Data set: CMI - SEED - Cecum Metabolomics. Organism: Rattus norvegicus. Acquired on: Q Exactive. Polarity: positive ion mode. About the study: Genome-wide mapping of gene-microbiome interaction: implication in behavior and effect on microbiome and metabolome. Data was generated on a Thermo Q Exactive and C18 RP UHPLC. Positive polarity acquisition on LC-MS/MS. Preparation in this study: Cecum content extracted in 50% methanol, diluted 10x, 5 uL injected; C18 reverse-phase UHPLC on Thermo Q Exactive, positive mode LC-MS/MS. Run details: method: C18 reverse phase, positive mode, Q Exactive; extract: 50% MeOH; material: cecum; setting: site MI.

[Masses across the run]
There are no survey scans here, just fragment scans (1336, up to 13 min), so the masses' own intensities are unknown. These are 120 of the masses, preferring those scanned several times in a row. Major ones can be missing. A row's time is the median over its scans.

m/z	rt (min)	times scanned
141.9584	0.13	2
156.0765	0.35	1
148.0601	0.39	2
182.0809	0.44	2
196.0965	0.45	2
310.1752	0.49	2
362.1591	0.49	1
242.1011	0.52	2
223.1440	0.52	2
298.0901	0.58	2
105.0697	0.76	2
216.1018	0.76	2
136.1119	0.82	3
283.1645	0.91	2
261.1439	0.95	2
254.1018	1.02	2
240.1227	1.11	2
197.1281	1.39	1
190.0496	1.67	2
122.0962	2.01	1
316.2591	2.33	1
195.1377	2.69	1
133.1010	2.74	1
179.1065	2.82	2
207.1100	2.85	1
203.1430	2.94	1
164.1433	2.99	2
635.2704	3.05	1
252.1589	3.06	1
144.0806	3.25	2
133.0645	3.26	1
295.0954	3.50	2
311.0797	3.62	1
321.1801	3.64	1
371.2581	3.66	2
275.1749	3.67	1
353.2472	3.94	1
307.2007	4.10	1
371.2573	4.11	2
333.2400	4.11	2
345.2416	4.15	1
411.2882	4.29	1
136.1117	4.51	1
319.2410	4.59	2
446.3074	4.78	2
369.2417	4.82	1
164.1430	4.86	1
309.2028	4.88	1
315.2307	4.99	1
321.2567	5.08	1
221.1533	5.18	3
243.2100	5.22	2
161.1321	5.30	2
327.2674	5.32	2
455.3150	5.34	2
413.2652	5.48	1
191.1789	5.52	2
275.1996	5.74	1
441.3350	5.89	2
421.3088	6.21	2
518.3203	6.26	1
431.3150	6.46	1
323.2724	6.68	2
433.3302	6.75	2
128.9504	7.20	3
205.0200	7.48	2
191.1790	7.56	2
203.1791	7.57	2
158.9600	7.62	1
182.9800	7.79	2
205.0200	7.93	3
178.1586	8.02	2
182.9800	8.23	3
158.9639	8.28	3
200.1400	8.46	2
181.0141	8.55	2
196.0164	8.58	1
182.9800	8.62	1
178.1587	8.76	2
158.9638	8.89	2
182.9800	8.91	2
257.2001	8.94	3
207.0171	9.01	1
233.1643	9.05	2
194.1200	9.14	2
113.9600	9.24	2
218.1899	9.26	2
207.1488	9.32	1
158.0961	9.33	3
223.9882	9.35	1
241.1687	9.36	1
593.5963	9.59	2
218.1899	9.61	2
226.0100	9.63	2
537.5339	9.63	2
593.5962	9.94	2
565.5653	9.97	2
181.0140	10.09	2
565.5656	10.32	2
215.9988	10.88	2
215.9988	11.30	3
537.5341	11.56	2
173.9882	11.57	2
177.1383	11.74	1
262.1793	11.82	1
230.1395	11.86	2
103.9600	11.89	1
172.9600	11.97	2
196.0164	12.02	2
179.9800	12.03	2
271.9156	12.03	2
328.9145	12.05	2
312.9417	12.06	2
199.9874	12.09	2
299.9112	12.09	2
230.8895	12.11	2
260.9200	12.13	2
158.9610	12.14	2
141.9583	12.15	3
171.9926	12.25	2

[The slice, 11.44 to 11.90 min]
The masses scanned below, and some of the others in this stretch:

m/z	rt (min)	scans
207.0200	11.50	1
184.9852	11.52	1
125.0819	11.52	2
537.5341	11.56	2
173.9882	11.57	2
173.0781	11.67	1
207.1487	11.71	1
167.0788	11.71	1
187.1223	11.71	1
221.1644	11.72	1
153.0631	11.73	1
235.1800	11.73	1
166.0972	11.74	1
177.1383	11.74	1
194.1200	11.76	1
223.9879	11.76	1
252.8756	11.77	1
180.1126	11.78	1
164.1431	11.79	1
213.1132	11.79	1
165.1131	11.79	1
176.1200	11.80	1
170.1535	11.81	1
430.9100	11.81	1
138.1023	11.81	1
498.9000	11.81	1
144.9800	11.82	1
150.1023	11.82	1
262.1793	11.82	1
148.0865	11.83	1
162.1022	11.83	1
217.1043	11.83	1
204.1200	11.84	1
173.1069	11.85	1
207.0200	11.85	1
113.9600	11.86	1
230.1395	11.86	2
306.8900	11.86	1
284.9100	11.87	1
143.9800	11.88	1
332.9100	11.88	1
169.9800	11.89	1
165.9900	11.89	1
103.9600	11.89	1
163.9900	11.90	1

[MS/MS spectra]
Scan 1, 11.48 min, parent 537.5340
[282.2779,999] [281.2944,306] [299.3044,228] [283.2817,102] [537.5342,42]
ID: Tentatively N-[2-(hexadecanoylamino)ethyl]hexadecanamide, CCCCCCCCCCCCCCCC(=O)NCCNC(=O)CCCCCCCCCCCCCCC or a related isomer (C34H68N2O2, [M+H]+).
Assigned peaks: 537.5342: C34H69N2O2+ precursor; 299.3044: C18H39N2O+; 282.2779: C18H36NO+; 281.2944: C18H37N2+

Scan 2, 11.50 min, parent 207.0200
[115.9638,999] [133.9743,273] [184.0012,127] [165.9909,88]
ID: Reads as inorganic or metal-containing ion. A better scan would help confirm this.

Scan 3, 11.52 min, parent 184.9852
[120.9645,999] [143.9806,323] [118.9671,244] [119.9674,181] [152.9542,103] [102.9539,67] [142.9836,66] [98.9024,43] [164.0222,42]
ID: Reads as inorganic or metal-containing ion.

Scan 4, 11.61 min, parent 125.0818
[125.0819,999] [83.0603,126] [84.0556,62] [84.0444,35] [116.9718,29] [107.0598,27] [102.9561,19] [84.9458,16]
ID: Ranked ion formulas (unconfirmed): C5H9N4+ 0.12. By mass alone: 84.0556 C3H6N3+, 84.0444 C4H6NO+, 83.0603 C4H7N2+. Commonly read as 84.0444 (glutamate or glutamine fragment), though other structures fit.

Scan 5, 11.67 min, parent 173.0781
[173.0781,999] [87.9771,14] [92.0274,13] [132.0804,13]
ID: Reads as inorganic or metal-containing ion. A better scan would help confirm this.

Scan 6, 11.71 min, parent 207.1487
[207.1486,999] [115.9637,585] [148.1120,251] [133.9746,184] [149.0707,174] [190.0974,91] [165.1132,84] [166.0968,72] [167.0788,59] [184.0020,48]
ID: Best ion formula, uncertain: C12H19N2O+. A better scan would help confirm this.

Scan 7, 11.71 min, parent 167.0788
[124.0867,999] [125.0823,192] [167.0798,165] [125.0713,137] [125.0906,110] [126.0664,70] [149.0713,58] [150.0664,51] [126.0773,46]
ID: By mass alone: 125.0713 C6H9N2O+.

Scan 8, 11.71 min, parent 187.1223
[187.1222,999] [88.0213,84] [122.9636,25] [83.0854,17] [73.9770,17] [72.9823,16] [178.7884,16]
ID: Best ion formula, uncertain: C12H15N2+. A better scan would help confirm this.

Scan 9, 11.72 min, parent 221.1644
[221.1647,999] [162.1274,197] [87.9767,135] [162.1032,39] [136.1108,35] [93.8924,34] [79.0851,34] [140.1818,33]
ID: Composition C13H21N2O+; not identified further. A better scan would help confirm this.

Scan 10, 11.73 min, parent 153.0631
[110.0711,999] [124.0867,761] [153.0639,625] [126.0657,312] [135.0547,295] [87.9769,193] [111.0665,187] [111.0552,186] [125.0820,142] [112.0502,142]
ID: By mass alone: 112.0502 C4H6N3O+, 111.0665 C4H7N4+, 111.0552 C5H7N2O+.

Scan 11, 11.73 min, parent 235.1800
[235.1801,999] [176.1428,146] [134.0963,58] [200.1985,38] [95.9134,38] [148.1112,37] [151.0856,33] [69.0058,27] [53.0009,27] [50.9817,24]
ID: C14H23N2O+; most likely C14H22N2O as [M+H]+. No structure assigned.
Possible structures for C14H22N2O [M+H]+ (probability): 3-(2-methyl-6-propan-2-ylanilino)butanamide, Cc1cccc(C(C)C)c1NC(C)CC(N)=O (6%); 3-(N-ethyl-2,6-dimethylanilino)butanamide, CCN(c1c(C)cccc1C)C(C)CC(N)=O (5%); CC(=O)NC(C)Cc1ccc(N(C)C)cc1C (in silico) (4%); none of these (85%)
Assigned peaks: 235.1801: C14H23N2O+ precursor; 176.1428: C12H18N+ loss of C2H5NO; 151.0856: C8H11N2O+ loss of C6H12; 148.1112: C10H14N+ loss of C4H9NO; 134.0963: C9H12N+

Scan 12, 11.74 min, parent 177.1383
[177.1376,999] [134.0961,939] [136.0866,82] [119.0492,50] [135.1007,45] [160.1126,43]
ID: C11H17N2+; most likely C11H16N2 as [M+H]+. No structure assigned.
Possible structures for C11H16N2 [M+H]+ (probability): 1-(3-Methylphenyl)piperazine, Cc1cccc(N2CCNCC2)c1 (20%); 1-(4-methylphenyl)piperazine, Cc1ccc(N2CCNCC2)cc1 (5%); Ortho-Methylphenylpiperazine, Cc1ccccc1N1CCNCC1 (3%); 1-methyl-3-phenylpiperazine, CN1CCNC(c2ccccc2)C1 (3%); none of these (69%)
Assigned peaks: 177.1376: C11H17N2+ precursor; 160.1126: C11H14N+ loss of NH3; 134.0961: C9H12N+ loss of C2H5N

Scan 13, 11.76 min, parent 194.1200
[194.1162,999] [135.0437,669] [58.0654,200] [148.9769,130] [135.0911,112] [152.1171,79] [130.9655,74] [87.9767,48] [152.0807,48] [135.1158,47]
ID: By mass alone: 58.0654 C3H8N+.

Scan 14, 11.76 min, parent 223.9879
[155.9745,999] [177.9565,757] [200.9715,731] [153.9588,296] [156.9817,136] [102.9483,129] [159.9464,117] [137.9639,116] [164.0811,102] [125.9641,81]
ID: Reads as inorganic or metal-containing ion.

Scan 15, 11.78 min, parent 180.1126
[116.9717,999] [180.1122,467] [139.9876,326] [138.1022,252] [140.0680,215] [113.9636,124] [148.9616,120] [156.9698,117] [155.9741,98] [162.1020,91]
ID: Best ion formula, uncertain: C9H14N3O+. A better scan would help confirm this. Some main peaks are unassigned, so the spectrum may be mixed.

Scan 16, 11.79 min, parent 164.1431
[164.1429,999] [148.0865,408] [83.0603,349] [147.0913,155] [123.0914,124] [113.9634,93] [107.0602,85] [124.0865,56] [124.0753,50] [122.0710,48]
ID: Best ion formula, uncertain: C11H18N+.

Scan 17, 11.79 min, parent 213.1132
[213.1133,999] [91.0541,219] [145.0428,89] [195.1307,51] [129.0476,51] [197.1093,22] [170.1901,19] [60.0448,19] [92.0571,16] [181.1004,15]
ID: C12H13N4+; most likely C12H12N4 as [M+H]+. No structure assigned. A better scan would help confirm this.
Possible structures for C12H12N4 [M+H]+ (probability): 5-Amino-1-benzyl-3-methyl-1H-pyrazole-4-carbonitrile, Cc1nn(Cc2ccccc2)c(N)c1C#N (10%); none of these (90%)
Assigned peaks: 213.1133: C12H13N4+ precursor; 91.0541: C7H7+

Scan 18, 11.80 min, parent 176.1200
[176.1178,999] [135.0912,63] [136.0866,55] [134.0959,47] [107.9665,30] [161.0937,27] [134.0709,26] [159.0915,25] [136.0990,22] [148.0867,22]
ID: Best ion formula, uncertain: C10H14N3+.
Assigned peaks: 176.1178: C10H14N3+ precursor; 161.0937: C9H11N3+•; 159.0915: C10H11N2+ loss of NH3; 148.0867: C8H10N3+ loss of C2H4; 136.0990: C8H12N2+•; 136.0866: C7H10N3+ loss of C3H4; 135.0912: C8H11N2+ loss of C2H3N; 134.0959: C9H12N+ loss of CH2N2; 134.0709: C7H8N3+ loss of C3H6

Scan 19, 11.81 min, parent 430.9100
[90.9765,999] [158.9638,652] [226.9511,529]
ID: Reads as salt cluster ion.

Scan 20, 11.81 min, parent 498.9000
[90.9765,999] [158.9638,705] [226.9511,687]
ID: Reads as salt cluster ion.

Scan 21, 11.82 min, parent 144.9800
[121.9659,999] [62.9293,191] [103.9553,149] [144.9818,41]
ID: Reads as inorganic or metal-containing ion.

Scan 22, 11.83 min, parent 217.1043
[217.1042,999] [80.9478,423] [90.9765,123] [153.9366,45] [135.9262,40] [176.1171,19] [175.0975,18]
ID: Reads as inorganic or metal-containing ion. A better scan would help confirm this.

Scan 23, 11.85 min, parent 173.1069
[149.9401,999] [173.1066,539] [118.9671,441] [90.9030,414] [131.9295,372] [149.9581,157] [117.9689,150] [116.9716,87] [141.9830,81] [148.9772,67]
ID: Reads as inorganic or metal-containing ion.

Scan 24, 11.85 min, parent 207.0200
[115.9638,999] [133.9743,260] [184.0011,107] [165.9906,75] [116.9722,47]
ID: Reads as inorganic or metal-containing ion. A better scan would help confirm this.

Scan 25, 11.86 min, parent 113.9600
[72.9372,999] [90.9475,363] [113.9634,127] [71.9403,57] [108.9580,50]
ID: Reads as inorganic or metal-containing ion.

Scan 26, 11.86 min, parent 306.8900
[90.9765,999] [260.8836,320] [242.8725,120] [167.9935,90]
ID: Reads as inorganic or metal-containing ion.

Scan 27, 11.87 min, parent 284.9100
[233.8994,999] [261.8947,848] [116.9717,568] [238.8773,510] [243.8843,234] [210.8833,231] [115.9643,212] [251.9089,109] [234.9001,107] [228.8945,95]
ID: Reads as inorganic or metal-containing ion.

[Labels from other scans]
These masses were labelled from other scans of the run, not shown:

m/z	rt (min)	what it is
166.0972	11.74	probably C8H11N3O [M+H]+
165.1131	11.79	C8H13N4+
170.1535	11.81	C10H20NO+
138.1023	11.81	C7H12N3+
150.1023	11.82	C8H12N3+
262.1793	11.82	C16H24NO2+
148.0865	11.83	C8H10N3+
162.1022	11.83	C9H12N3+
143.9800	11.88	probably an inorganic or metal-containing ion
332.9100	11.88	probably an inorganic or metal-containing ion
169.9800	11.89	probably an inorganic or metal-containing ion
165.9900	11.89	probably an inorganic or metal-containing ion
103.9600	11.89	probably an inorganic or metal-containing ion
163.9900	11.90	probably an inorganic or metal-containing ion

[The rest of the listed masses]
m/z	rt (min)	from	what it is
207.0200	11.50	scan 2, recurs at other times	probably an inorganic or metal-containing ion (perhaps background, or a peak's tail)
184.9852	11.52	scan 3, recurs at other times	probably an inorganic or metal-containing ion (perhaps background, or a peak's tail)
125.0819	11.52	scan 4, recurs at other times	unlabelled (perhaps background, or a peak's tail)
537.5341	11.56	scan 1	tentatively N-[2-(hexadecanoylamino)ethyl]hexadecanamide or an isomer, C34H68N2O2 [M+H]+, usually a lab contaminant
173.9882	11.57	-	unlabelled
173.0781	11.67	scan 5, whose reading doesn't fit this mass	unlabelled
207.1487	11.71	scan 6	tentatively C12H19N2O+
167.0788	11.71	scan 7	unlabelled
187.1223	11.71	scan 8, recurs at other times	tentatively C12H15N2+ (perhaps background, or a peak's tail)
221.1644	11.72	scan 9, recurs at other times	probably C13H21N2O+ (perhaps background, or a peak's tail)
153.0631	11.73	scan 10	unlabelled
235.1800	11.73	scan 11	probably C14H22N2O [M+H]+
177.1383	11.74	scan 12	probably C11H16N2 [M+H]+
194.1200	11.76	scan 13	unlabelled
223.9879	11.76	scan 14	probably an inorganic or metal-containing ion
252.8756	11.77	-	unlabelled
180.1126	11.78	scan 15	tentatively C9H14N3O+ (the spectrum may be mixed)
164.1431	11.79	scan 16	tentatively C11H18N+
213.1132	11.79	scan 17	probably C12H12N4 [M+H]+
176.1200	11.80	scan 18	tentatively C10H14N3+
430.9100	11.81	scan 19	probably a salt cluster ion
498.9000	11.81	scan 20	probably a salt cluster ion
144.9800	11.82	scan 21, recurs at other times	probably an inorganic or metal-containing ion (perhaps background, or a peak's tail)
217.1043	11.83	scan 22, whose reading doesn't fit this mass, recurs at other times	unlabelled (perhaps background, or a peak's tail)
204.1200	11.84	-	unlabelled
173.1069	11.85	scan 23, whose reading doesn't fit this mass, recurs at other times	unlabelled (perhaps background, or a peak's tail)
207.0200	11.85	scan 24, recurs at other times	probably an inorganic or metal-containing ion (perhaps background, or a peak's tail)
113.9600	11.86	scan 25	probably an inorganic or metal-containing ion
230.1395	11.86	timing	probably [M+NH4]+ of the molecule that gives 213.1132 (C12H12N4)
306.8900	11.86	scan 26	probably an inorganic or metal-containing ion
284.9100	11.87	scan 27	probably an inorganic or metal-containing ion

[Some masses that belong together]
- At 11.79 min, 2 masses probably come from one molecule, C12H12N4: 213.1132 [M+H]+ and 230.1395 [M+NH4]+.